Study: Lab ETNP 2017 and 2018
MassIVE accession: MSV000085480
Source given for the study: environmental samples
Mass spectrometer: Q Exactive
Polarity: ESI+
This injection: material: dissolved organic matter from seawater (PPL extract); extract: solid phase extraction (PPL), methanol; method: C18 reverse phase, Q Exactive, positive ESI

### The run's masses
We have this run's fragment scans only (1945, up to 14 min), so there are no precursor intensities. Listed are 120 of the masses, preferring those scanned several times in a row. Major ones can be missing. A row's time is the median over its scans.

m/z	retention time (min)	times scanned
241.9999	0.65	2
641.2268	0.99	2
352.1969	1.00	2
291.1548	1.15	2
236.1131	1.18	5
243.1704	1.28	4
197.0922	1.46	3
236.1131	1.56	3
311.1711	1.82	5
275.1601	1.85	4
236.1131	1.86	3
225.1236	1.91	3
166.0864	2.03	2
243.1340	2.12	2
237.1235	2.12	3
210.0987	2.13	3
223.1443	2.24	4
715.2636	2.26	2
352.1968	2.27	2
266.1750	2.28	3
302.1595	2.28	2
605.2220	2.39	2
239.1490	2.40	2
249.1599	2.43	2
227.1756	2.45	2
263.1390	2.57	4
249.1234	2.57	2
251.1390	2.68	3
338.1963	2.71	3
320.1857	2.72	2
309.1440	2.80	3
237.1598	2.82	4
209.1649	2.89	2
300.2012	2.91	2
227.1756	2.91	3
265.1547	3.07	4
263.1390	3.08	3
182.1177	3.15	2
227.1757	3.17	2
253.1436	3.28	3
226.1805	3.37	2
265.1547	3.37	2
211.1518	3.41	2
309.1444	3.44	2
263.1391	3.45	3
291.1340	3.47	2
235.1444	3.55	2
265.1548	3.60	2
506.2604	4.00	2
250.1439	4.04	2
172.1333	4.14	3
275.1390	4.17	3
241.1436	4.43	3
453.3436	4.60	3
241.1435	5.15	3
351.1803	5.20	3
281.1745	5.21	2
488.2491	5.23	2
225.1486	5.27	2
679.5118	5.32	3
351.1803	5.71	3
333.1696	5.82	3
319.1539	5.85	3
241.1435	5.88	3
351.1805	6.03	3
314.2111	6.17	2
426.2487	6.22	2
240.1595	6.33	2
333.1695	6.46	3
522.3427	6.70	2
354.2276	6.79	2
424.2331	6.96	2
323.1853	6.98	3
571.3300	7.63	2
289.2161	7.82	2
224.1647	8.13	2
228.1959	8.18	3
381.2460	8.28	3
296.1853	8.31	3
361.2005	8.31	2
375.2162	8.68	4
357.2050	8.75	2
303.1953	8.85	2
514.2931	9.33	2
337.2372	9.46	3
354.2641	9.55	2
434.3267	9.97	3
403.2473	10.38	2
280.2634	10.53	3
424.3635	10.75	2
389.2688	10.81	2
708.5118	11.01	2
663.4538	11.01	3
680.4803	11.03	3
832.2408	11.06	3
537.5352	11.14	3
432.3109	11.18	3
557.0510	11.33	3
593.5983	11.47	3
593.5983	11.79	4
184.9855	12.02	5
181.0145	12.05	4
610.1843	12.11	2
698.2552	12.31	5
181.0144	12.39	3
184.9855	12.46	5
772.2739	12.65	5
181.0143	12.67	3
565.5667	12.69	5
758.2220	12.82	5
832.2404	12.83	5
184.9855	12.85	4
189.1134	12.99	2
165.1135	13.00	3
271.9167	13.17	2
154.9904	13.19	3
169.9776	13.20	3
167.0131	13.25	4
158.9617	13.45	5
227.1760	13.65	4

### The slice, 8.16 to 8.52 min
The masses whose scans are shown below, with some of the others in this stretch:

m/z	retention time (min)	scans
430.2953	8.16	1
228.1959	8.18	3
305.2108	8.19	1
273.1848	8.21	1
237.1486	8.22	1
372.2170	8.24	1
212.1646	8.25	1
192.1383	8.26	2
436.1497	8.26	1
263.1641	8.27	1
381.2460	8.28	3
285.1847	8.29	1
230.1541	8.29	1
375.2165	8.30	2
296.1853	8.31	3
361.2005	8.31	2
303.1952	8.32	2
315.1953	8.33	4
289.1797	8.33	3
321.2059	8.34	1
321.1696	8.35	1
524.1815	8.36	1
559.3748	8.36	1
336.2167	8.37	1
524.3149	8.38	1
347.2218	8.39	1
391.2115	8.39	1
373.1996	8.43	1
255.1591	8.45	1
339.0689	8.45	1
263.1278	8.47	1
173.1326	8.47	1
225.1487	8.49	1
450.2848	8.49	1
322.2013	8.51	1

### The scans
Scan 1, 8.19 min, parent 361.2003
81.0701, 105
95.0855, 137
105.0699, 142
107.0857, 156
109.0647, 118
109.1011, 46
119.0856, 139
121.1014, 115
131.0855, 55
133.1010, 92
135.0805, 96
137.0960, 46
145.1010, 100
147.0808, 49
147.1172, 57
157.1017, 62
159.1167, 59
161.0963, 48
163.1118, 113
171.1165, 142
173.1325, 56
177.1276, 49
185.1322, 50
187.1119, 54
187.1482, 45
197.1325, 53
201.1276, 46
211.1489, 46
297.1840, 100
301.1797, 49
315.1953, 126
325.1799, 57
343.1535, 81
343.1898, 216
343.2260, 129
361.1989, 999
Composition C21H29O5+; not identified further. Confidence 1.00.
Peak formulas, by exact mass:
  81.0701: C6H9+
  95.0855: C7H11+
  105.0699: C8H9+
  107.0857: C8H11+
  109.0647: C7H9O+
  109.1011: C8H13+
  119.0856: C9H11+
  131.0855: C10H11+
  135.0805: C9H11O+
  137.0960: C9H13O+
  147.0808: C10H11O+
  147.1172: C11H15+
  157.1017: C12H13+
  161.0963: C11H13O+
  163.1118: C11H15O+ loss of C10H14O4
  171.1165: C13H15+ loss of C8H14O5
  173.1325: C13H17+ loss of C8H12O5
  177.1276: C12H17O+ loss of C9H12O4
  185.1322: C14H17+ loss of C7H12O5
  187.1119: C13H15O+ loss of C8H14O4
  187.1482: C14H19+ loss of C7H10O5
  197.1325: C15H17+ loss of C6H12O5
  201.1276: C14H17O+ loss of C7H12O4
  211.1489: C16H19+ loss of C5H10O5
  297.1840: C20H25O2+ loss of CH2O2 + H2O
  301.1797: C19H25O3+ loss of C2H4O2
  315.1953: C20H27O3+ loss of CH2O2
  325.1799: C21H25O3+ loss of 2 H2O
  343.1898: C21H27O4+ loss of H2O
  361.1989: precursor

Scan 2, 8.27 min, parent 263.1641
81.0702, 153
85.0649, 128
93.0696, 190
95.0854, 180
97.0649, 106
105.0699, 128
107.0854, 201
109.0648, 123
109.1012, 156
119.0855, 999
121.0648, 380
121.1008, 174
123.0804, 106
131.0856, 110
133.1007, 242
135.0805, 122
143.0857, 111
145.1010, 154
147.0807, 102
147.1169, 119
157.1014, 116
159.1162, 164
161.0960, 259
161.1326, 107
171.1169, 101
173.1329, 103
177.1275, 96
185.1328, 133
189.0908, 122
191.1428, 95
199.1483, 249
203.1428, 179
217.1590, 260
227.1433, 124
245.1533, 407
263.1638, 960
Composition C16H23O3+; not identified further. Confidence 1.00.
Structure candidates for C16H24O4 [M+H-H2O]+, most likely first:
  CC1CCCC=CC2CC(O)CC2C(O)C=CC(=O)O1 0.27
  something else 0.73
Peak formulas, by exact mass:
  81.0702: C6H9+ loss of C10H14O3
  85.0649: C5H9O+ loss of C11H14O2
  93.0696: C7H9+ loss of C9H14O3
  95.0854: C7H11+ loss of C9H12O3
  97.0649: C6H9O+ loss of C10H14O2
  105.0699: C8H9+ loss of C8H14O3
  107.0854: C8H11+ loss of C8H12O3
  109.0648: C7H9O+ loss of C9H14O2
  109.1012: C8H13+ loss of C8H10O3
  119.0855: C9H11+ loss of C7H12O3
  121.0648: C8H9O+ loss of C8H14O2
  123.0804: C8H11O+ loss of C8H12O2
  131.0856: C10H11+ loss of C6H12O3
  135.0805: C9H11O+ loss of C7H12O2
  143.0857: C11H11+ loss of C5H12O3
  147.0807: C10H11O+ loss of C6H12O2
  147.1169: C11H15+ loss of C5H8O3
  157.1014: C12H13+ loss of C4H10O3
  161.0960: C11H13O+ loss of C5H10O2
  161.1326: C12H17+ loss of C4H6O3
  171.1169: C13H15+ loss of C3H8O3
  173.1329: C13H17+ loss of C3H6O3
  177.1275: C12H17O+ loss of C4H6O2
  185.1328: C14H17+ loss of C2H6O3
  189.0908: C12H13O2+ loss of C4H10O
  191.1428: C13H19O+ loss of C3H4O2
  199.1483: C15H19+ loss of CH2O2 + H2O
  203.1428: C14H19O+ loss of C2H4O2
  217.1590: C15H21O+ loss of CH2O2
  227.1433: C16H19O+ loss of 2 H2O
  245.1533: C16H21O2+ loss of H2O
  263.1638: precursor

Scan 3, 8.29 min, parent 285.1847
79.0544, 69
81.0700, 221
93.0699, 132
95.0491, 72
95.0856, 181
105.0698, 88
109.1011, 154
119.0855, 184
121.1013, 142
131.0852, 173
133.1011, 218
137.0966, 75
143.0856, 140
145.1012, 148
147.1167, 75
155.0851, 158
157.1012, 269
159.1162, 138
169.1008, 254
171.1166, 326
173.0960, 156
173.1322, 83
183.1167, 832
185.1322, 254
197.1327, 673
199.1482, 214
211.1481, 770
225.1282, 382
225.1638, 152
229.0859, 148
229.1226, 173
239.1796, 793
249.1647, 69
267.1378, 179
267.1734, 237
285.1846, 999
Composition C19H25O2+; not identified further. Confidence 1.00.
Peak formulas, by exact mass:
  79.0544: C6H7+
  81.0700: C6H9+
  93.0699: C7H9+ loss of C12H16O2
  95.0491: C6H7O+ loss of C13H18O
  95.0856: C7H11+ loss of C12H14O2
  105.0698: C8H9+ loss of C11H16O2
  109.1011: C8H13+ loss of C11H12O2
  119.0855: C9H11+ loss of C10H14O2
  131.0852: C10H11+ loss of C9H14O2
  137.0966: C9H13O+ loss of C10H12O
  143.0856: C11H11+ loss of C8H14O2
  147.1167: C11H15+ loss of C8H10O2
  155.0851: C12H11+ loss of C7H14O2
  157.1012: C12H13+ loss of C7H12O2
  169.1008: C13H13+ loss of C6H12O2
  171.1166: C13H15+ loss of C6H10O2
  173.0960: C12H13O+ loss of C7H12O
  173.1322: C13H17+ loss of C6H8O2
  183.1167: C14H15+ loss of C5H10O2
  185.1322: C14H17+ loss of C5H8O2
  197.1327: C15H17+ loss of C4H8O2
  199.1482: C15H19+ loss of C4H6O2
  211.1481: C16H19+ loss of C3H6O2
  225.1282: C16H17O+ loss of C3H8O
  225.1638: C17H21+ loss of C2H4O2
  229.1226: C15H17O2+ loss of C4H8
  239.1796: C18H23+ loss of CH2O2
  249.1647: C19H21+ loss of 2 H2O
  267.1734: C19H23O+ loss of H2O
  285.1846: precursor

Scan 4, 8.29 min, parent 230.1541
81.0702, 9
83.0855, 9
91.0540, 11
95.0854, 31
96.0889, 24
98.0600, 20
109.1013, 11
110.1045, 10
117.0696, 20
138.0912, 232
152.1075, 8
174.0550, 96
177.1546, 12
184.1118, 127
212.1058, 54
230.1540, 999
Likely formula C15H19NO ([M+H]+, ion C15H20NO+). Confidence 0.78.
Peak formulas, by exact mass:
  91.0540: C7H7+ loss of C8H13NO
  95.0854: C7H11+ loss of C8H9NO
  98.0600: C5H8NO+ loss of C10H12
  109.1013: C8H13+ loss of C7H7NO
  117.0696: C9H9+ loss of C6H11NO
  138.0912: C8H12NO+ loss of C7H8
  184.1118: C13H14N+ loss of C2H6O
  230.1540: precursor

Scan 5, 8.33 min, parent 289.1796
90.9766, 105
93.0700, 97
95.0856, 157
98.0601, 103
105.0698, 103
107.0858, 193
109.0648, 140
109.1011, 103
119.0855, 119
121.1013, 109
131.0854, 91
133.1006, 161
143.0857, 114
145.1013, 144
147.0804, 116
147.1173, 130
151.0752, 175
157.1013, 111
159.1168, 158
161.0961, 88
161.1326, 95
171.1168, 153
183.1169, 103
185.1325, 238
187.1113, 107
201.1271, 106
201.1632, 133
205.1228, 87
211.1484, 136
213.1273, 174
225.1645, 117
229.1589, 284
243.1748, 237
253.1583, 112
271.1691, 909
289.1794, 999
Composition C18H25O3+; not identified further. Confidence 0.99.
Peak formulas, by exact mass:
  93.0700: C7H9+ loss of C11H16O3
  95.0856: C7H11+ loss of C11H14O3
  105.0698: C8H9+ loss of C10H16O3
  107.0858: C8H11+ loss of C10H14O3
  109.0648: C7H9O+ loss of C11H16O2
  109.1011: C8H13+ loss of C10H12O3
  119.0855: C9H11+ loss of C9H14O3
  131.0854: C10H11+ loss of C8H14O3
  143.0857: C11H11+ loss of C7H14O3
  147.0804: C10H11O+ loss of C8H14O2
  147.1173: C11H15+ loss of C7H10O3
  151.0752: C9H11O2+ loss of C9H14O
  157.1013: C12H13+ loss of C6H12O3
  161.0961: C11H13O+ loss of C7H12O2
  161.1326: C12H17+ loss of C6H8O3
  171.1168: C13H15+ loss of C5H10O3
  183.1169: C14H15+ loss of C4H10O3
  185.1325: C14H17+ loss of C4H8O3
  187.1113: C13H15O+ loss of C5H10O2
  201.1271: C14H17O+ loss of C4H8O2
  201.1632: C15H21+ loss of C3H4O3
  205.1228: C13H17O2+ loss of C5H8O
  211.1484: C16H19+ loss of C2H6O3
  213.1273: C15H17O+ loss of C3H8O2
  225.1645: C17H21+ loss of CH2O2 + H2O
  229.1589: C16H21O+ loss of C2H4O2
  243.1748: C17H23O+ loss of CH2O2
  253.1583: C18H21O+ loss of 2 H2O
  271.1691: C18H23O2+ loss of H2O
  289.1794: precursor

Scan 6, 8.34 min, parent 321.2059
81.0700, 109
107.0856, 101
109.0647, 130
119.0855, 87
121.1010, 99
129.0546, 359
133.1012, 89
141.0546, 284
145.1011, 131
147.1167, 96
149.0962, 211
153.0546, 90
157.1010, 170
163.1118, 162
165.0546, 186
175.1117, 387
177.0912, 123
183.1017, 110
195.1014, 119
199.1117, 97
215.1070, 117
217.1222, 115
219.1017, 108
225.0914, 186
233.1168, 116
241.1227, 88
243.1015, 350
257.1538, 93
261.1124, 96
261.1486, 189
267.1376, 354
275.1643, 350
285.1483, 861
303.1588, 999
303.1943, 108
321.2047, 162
Best ion formula, uncertain: C19H29O4+. Confidence 0.81.
Peak formulas, by exact mass:
  81.0700: C6H9+
  107.0856: C8H11+
  109.0647: C7H9O+
  119.0855: C9H11+
  129.0546: C6H9O3+ loss of C13H20O
  141.0546: C7H9O3+ loss of C12H20O
  147.1167: C11H15+ loss of C8H14O4
  149.0962: C10H13O+ loss of C9H16O3
  153.0546: C8H9O3+ loss of C11H20O
  157.1010: C12H13+ loss of C7H16O4
  163.1118: C11H15O+ loss of C8H14O3
  165.0546: C9H9O3+ loss of C10H20O
  175.1117: C12H15O+ loss of C7H14O3
  177.0912: C11H13O2+ loss of C8H16O2
  183.1017: C10H15O3+ loss of C9H14O
  195.1014: C11H15O3+ loss of C8H14O
  217.1222: C14H17O2+ loss of C5H12O2
  219.1017: C13H15O3+ loss of C6H14O
  233.1168: C14H17O3+ loss of C5H12O
  241.1227: C16H17O2+
  257.1538: C17H21O2+
  261.1486: C16H21O3+ loss of C3H8O
  275.1643: C17H23O3+ loss of C2H6O
  303.1943: C19H27O3+ loss of H2O
  321.2047: precursor

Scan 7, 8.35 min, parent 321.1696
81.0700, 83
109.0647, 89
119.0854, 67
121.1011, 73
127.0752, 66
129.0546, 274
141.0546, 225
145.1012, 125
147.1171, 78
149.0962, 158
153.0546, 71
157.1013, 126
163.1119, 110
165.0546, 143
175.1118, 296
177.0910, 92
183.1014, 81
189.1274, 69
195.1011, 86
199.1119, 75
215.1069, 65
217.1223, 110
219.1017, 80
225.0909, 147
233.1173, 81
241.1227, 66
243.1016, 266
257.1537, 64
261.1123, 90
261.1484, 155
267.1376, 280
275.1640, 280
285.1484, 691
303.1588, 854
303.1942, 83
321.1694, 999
Likely formula C18H24O5 ([M+H]+, ion C18H25O5+). Confidence 0.71.
Peak formulas, by exact mass:
  81.0700: C6H9+
  109.0647: C7H9O+
  119.0854: C9H11+
  127.0752: C7H11O2+ loss of C11H14O3
  129.0546: C6H9O3+ loss of C12H16O2
  141.0546: C7H9O3+ loss of C11H16O2
  147.1171: C11H15+ loss of C7H10O5
  149.0962: C10H13O+ loss of C8H12O4
  153.0546: C8H9O3+ loss of C10H16O2
  157.1013: C12H13+ loss of C6H12O5
  163.1119: C11H15O+ loss of C7H10O4
  165.0546: C9H9O3+ loss of C9H16O2
  175.1118: C12H15O+ loss of C6H10O4
  177.0910: C11H13O2+ loss of C7H12O3
  183.1014: C10H15O3+ loss of C8H10O2
  189.1274: C13H17O+ loss of C5H8O4
  195.1011: C11H15O3+ loss of C7H10O2
  199.1119: C14H15O+ loss of C4H10O4
  215.1069: C14H15O2+ loss of C4H10O3
  217.1223: C14H17O2+ loss of C4H8O3
  219.1017: C13H15O3+ loss of C5H10O2
  225.0909: C15H13O2+
  233.1173: C14H17O3+ loss of C4H8O2
  241.1227: C16H17O2+
  243.1016: C15H15O3+
  257.1537: C17H21O2+ loss of CH2O2 + H2O
  261.1123: C15H17O4+ loss of C3H8O
  261.1484: C16H21O3+ loss of C2H4O2
  267.1376: C18H19O2+ loss of 3 H2O
  275.1640: C17H23O3+ loss of CH2O2
  285.1484: C18H21O3+ loss of 2 H2O
  303.1588: C18H23O4+ loss of H2O
  321.1694: precursor

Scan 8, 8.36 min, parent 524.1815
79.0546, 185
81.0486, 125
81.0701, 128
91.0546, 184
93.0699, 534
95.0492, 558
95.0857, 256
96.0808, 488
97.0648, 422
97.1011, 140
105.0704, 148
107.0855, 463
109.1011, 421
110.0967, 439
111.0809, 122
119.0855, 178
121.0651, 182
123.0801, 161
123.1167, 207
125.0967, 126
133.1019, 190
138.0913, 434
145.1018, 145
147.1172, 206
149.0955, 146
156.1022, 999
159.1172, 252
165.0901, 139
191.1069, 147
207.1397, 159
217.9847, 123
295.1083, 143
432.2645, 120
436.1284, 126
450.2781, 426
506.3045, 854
Fragments with one fitting formula: 156.1022 C8H14NO2+, 147.1172 C11H15+, 138.0913 C8H12NO+, 125.0967 C8H13O+, 123.1167 C9H15+, 121.0651 C8H9O+, 119.0855 C9H11+, 111.0809 C7H11O+, 110.0967 C7H12N+, 109.1011 C8H13+, 107.0855 C8H11+, 105.0704 C8H9+, 97.1011 C7H13+, 97.0648 C6H9O+, 96.0808 C6H10N+, 95.0857 C7H11+, 95.0492 C6H7O+, 93.0699 C7H9+, 91.0546 C7H7+, 81.0701 C6H9+, 79.0546 C6H7+. Commonly read as 91.0546 (benzyl or tropylium), though other structures fit. Formula: undetermined. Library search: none.

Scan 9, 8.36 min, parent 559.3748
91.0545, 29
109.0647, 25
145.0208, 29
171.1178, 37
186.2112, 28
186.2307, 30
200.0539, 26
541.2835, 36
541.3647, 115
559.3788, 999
Neutral losses: H2O to 541.3647. Fragments with one fitting formula: 109.0647 C7H9O+, 91.0545 C7H7+. Commonly read as 91.0545 (benzyl or tropylium), though other structures fit. Formula: undetermined. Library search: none.

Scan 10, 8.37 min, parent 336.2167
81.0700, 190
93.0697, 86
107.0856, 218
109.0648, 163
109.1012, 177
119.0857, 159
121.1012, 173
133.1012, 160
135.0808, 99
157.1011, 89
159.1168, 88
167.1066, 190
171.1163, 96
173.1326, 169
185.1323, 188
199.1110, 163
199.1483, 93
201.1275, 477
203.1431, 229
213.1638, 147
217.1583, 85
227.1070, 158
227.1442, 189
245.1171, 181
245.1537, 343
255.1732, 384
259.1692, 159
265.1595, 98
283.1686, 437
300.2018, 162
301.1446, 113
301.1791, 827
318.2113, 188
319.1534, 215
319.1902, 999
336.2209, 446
Likely formula C19H26O4 ([M+NH4]+, ion C19H30NO4+). Confidence 0.97.
Peak formulas, by exact mass:
  81.0700: C6H9+
  93.0697: C7H9+
  107.0856: C8H11+
  109.0648: C7H9O+
  109.1012: C8H13+
  119.0857: C9H11+
  135.0808: C9H11O+
  157.1011: C12H13+ loss of C7H17NO4
  167.1066: C10H15O2+ loss of C9H15NO2
  171.1163: C13H15+ loss of C6H15NO4
  173.1326: C13H17+ loss of C6H13NO4
  185.1323: C14H17+ loss of C5H13NO4
  199.1483: C15H19+ loss of C4H11NO4
  201.1275: C14H17O+ loss of C5H13NO3
  203.1431: C14H19O+ loss of C5H11NO3
  213.1638: C16H21+ loss of C3H9NO4
  217.1583: C15H21O+ loss of C4H9NO3
  245.1537: C16H21O2+ loss of C3H9NO2
  259.1692: C17H23O2+ loss of C2H7NO2
  265.1595: C19H21O+
  283.1686: C19H23O2+ loss of 2 H2O + NH3
  301.1791: C19H25O3+ loss of H2O + NH3
  319.1902: C19H27O4+ loss of NH3
  336.2209: precursor

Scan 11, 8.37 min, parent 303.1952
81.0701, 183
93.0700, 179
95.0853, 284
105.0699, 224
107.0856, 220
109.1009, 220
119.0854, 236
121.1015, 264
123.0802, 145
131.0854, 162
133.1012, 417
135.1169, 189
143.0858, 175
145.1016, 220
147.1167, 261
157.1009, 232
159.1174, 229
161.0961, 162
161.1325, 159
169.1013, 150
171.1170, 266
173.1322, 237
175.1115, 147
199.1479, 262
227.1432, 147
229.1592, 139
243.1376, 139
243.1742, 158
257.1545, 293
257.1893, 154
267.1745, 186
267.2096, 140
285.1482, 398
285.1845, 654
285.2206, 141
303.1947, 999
Composition C19H27O3+; not identified further. Confidence 1.00.
Structure candidates for C19H26O3 [M+H]+, most likely first:
  formestane, CC12CCC3C(CCC4=C(O)C(=O)CCC43C)C1CCC2=O 0.16
  5B-Androstane-3,11,17-trione, CC12CC(=O)C3C(CCC4CC(=O)CCC43C)C1CCC2=O 0.06
  something else 0.78
Peak formulas, by exact mass:
  81.0701: C6H9+
  93.0700: C7H9+
  95.0853: C7H11+
  105.0699: C8H9+ loss of C11H18O3
  107.0856: C8H11+ loss of C11H16O3
  109.1009: C8H13+ loss of C11H14O3
  119.0854: C9H11+ loss of C10H16O3
  123.0802: C8H11O+ loss of C11H16O2
  131.0854: C10H11+ loss of C9H16O3
  135.1169: C10H15+ loss of C9H12O3
  143.0858: C11H11+ loss of C8H16O3
  147.1167: C11H15+ loss of C8H12O3
  157.1009: C12H13+ loss of C7H14O3
  161.0961: C11H13O+ loss of C8H14O2
  161.1325: C12H17+ loss of C7H10O3
  169.1013: C13H13+ loss of C6H14O3
  171.1170: C13H15+ loss of C6H12O3
  173.1322: C13H17+ loss of C6H10O3
  175.1115: C12H15O+ loss of C7H12O2
  199.1479: C15H19+ loss of C4H8O3
  227.1432: C16H19O+ loss of C3H8O2
  229.1592: C16H21O+ loss of C3H6O2
  243.1376: C16H19O2+ loss of C3H8O
  243.1742: C17H23O+ loss of C2H4O2
  257.1545: C17H21O2+ loss of C2H6O
  257.1893: C18H25O+ loss of CH2O2
  267.1745: C19H23O+ loss of 2 H2O
  285.1845: C19H25O2+ loss of H2O
  303.1947: precursor

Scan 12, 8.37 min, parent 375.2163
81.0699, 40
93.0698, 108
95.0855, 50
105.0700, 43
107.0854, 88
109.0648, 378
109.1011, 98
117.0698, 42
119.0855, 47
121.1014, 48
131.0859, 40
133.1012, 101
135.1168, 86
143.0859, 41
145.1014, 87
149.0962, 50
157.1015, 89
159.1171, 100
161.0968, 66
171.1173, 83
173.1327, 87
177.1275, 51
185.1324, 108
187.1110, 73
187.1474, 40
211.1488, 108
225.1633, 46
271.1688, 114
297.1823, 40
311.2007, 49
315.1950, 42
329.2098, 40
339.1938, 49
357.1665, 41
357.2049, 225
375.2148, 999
Composition C22H31O5+; not identified further. Confidence 1.00.
Peak formulas, by exact mass:
  81.0699: C6H9+
  93.0698: C7H9+
  95.0855: C7H11+
  105.0700: C8H9+
  107.0854: C8H11+
  109.0648: C7H9O+
  109.1011: C8H13+
  117.0698: C9H9+
  119.0855: C9H11+
  131.0859: C10H11+
  135.1168: C10H15+
  143.0859: C11H11+
  149.0962: C10H13O+
  157.1015: C12H13+
  161.0968: C11H13O+
  171.1173: C13H15+
  173.1327: C13H17+
  177.1275: C12H17O+ loss of C10H14O4
  185.1324: C14H17+ loss of C8H14O5
  187.1110: C13H15O+ loss of C9H16O4
  187.1474: C14H19+ loss of C8H12O5
  211.1488: C16H19+ loss of C6H12O5
  225.1633: C17H21+ loss of C5H10O5
  271.1688: C18H23O2+ loss of C4H8O3
  311.2007: C21H27O2+ loss of CH2O2 + H2O
  315.1950: C20H27O3+ loss of C2H4O2
  329.2098: C21H29O3+ loss of CH2O2
  357.2049: C22H29O4+ loss of H2O
  375.2148: precursor

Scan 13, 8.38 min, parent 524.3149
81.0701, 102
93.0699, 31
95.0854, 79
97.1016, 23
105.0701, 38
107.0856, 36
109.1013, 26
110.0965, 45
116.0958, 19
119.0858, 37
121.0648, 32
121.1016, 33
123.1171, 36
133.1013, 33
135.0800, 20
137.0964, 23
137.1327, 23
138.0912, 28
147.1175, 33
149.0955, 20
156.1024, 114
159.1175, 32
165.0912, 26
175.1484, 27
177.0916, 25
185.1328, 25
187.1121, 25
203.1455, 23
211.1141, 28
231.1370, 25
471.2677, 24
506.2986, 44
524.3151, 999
Fragments with one fitting formula: 156.1024 C8H14NO2+, 138.0912 C8H12NO+, 137.1327 C10H17+, 137.0964 C9H13O+, 123.1171 C9H15+, 121.0648 C8H9O+, 119.0858 C9H11+, 110.0965 C7H12N+, 109.1013 C8H13+, 107.0856 C8H11+, 105.0701 C8H9+, 97.1016 C7H13+, 95.0854 C7H11+, 93.0699 C7H9+, 81.0701 C6H9+. Formula: undetermined. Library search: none.

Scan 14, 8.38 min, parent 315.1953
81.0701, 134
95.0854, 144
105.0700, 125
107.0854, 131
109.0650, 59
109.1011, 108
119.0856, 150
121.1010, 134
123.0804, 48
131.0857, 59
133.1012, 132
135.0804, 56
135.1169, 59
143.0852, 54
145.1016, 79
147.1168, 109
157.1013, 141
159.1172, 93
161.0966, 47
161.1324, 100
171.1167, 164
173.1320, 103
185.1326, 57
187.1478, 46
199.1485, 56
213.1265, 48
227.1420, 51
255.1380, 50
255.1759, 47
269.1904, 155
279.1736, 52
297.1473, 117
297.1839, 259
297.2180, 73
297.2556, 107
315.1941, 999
Composition C20H27O3+; not identified further. Confidence 1.00.
Peak formulas, by exact mass:
  81.0701: C6H9+
  95.0854: C7H11+
  105.0700: C8H9+
  107.0854: C8H11+
  109.0650: C7H9O+
  109.1011: C8H13+
  119.0856: C9H11+ loss of C11H16O3
  123.0804: C8H11O+ loss of C12H16O2
  131.0857: C10H11+ loss of C10H16O3
  135.0804: C9H11O+ loss of C11H16O2
  135.1169: C10H15+ loss of C10H12O3
  143.0852: C11H11+ loss of C9H16O3
  147.1168: C11H15+ loss of C9H12O3
  157.1013: C12H13+ loss of C8H14O3
  161.0966: C11H13O+ loss of C9H14O2
  161.1324: C12H17+ loss of C8H10O3
  171.1167: C13H15+ loss of C7H12O3
  173.1320: C13H17+ loss of C7H10O3
  185.1326: C14H17+ loss of C6H10O3
  187.1478: C14H19+ loss of C6H8O3
  199.1485: C15H19+ loss of C5H8O3
  213.1265: C15H17O+ loss of C5H10O2
  255.1380: C17H19O2+ loss of C3H8O
  269.1904: C19H25O+ loss of CH2O2
  279.1736: C20H23O+ loss of 2 H2O
  297.1839: C20H25O2+ loss of H2O
  315.1941: precursor

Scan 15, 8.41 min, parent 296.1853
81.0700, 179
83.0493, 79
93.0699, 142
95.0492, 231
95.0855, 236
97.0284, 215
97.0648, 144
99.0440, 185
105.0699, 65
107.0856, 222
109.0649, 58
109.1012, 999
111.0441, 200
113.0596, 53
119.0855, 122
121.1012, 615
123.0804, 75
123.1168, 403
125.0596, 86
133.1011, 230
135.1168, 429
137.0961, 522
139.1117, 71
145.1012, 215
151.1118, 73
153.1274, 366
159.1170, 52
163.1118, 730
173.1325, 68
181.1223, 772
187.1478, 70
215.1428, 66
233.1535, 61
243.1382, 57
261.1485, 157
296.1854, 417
Composition C16H26NO4+; not identified further. Confidence 0.94.
Peak formulas, by exact mass:
  81.0700: C6H9+
  83.0493: C5H7O+
  93.0699: C7H9+
  95.0492: C6H7O+
  95.0855: C7H11+
  97.0284: C5H5O2+ loss of C11H21NO2
  97.0648: C6H9O+ loss of C10H17NO3
  99.0440: C5H7O2+ loss of C11H19NO2
  105.0699: C8H9+ loss of C8H17NO4
  107.0856: C8H11+ loss of C8H15NO4
  109.0649: C7H9O+ loss of C9H17NO3
  109.1012: C8H13+ loss of C8H13NO4
  111.0441: C6H7O2+ loss of C10H19NO2
  113.0596: C6H9O2+ loss of C10H17NO2
  119.0855: C9H11+ loss of C7H15NO4
  123.0804: C8H11O+ loss of C8H15NO3
  123.1168: C9H15+ loss of C7H11NO4
  125.0596: C7H9O2+ loss of C9H17NO2
  135.1168: C10H15+ loss of C6H11NO4
  137.0961: C9H13O+ loss of C7H13NO3
  139.1117: C9H15O+ loss of C7H11NO3
  151.1118: C10H15O+ loss of C6H11NO3
  153.1274: C10H17O+ loss of C6H9NO3
  163.1118: C11H15O+ loss of C5H11NO3
  173.1325: C13H17+ loss of C3H9NO4
  181.1223: C11H17O2+ loss of C5H9NO2
  187.1478: C14H19+ loss of C2H7NO4
  215.1428: C15H19O+
  233.1535: C15H21O2+ loss of CH5NO2
  243.1382: C16H19O2+ loss of 2 H2O + NH3
  261.1485: C16H21O3+ loss of H2O + NH3
  296.1854: precursor

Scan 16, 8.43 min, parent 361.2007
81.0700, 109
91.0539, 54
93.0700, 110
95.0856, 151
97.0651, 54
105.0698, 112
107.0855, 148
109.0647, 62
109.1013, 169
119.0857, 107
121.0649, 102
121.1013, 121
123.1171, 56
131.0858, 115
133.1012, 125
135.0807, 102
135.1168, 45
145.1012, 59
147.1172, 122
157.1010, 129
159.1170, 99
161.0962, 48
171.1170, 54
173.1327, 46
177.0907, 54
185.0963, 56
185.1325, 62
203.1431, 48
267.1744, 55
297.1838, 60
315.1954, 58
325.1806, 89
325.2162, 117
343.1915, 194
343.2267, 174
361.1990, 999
Composition C21H29O5+; not identified further. Confidence 1.00.
Peak formulas, by exact mass:
  81.0700: C6H9+
  91.0539: C7H7+
  93.0700: C7H9+
  95.0856: C7H11+
  97.0651: C6H9O+
  105.0698: C8H9+
  107.0855: C8H11+
  109.0647: C7H9O+
  109.1013: C8H13+
  119.0857: C9H11+
  121.0649: C8H9O+
  123.1171: C9H15+
  131.0858: C10H11+
  135.0807: C9H11O+
  135.1168: C10H15+
  147.1172: C11H15+
  157.1010: C12H13+
  161.0962: C11H13O+
  171.1170: C13H15+ loss of C8H14O5
  173.1327: C13H17+ loss of C8H12O5
  177.0907: C11H13O2+ loss of C10H16O3
  185.0963: C13H13O+ loss of C8H16O4
  185.1325: C14H17+ loss of C7H12O5
  203.1431: C14H19O+ loss of C7H10O4
  267.1744: C19H23O+ loss of C2H6O4
  297.1838: C20H25O2+ loss of CH2O2 + H2O
  315.1954: C20H27O3+ loss of CH2O2
  325.1806: C21H25O3+ loss of 2 H2O
  343.1915: C21H27O4+ loss of H2O
  361.1990: precursor

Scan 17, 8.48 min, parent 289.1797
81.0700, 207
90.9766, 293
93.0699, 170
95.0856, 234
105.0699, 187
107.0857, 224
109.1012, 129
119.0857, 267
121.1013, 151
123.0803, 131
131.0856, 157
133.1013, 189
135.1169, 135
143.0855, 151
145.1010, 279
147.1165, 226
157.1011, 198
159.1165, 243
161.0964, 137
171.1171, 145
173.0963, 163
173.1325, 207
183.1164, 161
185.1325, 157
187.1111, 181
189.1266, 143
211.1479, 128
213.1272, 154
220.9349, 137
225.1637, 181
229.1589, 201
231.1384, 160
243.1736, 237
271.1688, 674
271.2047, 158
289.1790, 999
Composition C18H25O3+; not identified further. Confidence 0.99.
Peak formulas, by exact mass:
  81.0700: C6H9+
  93.0699: C7H9+ loss of C11H16O3
  95.0856: C7H11+ loss of C11H14O3
  105.0699: C8H9+ loss of C10H16O3
  107.0857: C8H11+ loss of C10H14O3
  109.1012: C8H13+ loss of C10H12O3
  119.0857: C9H11+ loss of C9H14O3
  123.0803: C8H11O+ loss of C10H14O2
  131.0856: C10H11+ loss of C8H14O3
  135.1169: C10H15+ loss of C8H10O3
  143.0855: C11H11+ loss of C7H14O3
  147.1165: C11H15+ loss of C7H10O3
  157.1011: C12H13+ loss of C6H12O3
  161.0964: C11H13O+ loss of C7H12O2
  171.1171: C13H15+ loss of C5H10O3
  173.0963: C12H13O+ loss of C6H12O2
  173.1325: C13H17+ loss of C5H8O3
  183.1164: C14H15+ loss of C4H10O3
  185.1325: C14H17+ loss of C4H8O3
  187.1111: C13H15O+ loss of C5H10O2
  189.1266: C13H17O+ loss of C5H8O2
  211.1479: C16H19+ loss of C2H6O3
  213.1272: C15H17O+ loss of C3H8O2
  225.1637: C17H21+ loss of CH2O2 + H2O
  229.1589: C16H21O+ loss of C2H4O2
  231.1384: C15H19O2+ loss of C3H6O
  243.1736: C17H23O+ loss of CH2O2
  271.1688: C18H23O2+ loss of H2O
  289.1790: precursor

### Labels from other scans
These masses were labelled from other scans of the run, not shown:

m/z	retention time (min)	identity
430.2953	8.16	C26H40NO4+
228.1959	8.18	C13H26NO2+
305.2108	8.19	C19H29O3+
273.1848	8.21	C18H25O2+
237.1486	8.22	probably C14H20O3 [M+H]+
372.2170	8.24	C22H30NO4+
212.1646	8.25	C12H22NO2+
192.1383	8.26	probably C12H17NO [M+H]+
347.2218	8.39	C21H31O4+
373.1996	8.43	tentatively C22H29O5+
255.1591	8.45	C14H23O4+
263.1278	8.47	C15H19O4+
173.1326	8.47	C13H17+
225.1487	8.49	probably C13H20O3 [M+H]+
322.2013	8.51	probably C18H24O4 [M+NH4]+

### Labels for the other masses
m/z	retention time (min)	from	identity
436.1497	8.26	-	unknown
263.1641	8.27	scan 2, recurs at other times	C16H23O3+ (perhaps background, or a peak's tail)
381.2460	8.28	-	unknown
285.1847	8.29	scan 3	C19H25O2+
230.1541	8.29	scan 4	probably C15H19NO [M+H]+
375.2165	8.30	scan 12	C22H31O5+
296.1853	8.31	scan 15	C16H26NO4+
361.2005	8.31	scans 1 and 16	C21H29O5+
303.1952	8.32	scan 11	C19H27O3+
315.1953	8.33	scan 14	C20H27O3+
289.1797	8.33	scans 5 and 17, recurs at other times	C18H25O3+ (perhaps background, or a peak's tail)
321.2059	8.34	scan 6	tentatively C19H29O4+
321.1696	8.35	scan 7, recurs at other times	probably C18H24O5 [M+H]+ (perhaps background, or a peak's tail)
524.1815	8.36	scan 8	unknown
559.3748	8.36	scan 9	unknown
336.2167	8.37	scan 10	probably C19H26O4 [M+NH4]+
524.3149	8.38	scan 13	unknown
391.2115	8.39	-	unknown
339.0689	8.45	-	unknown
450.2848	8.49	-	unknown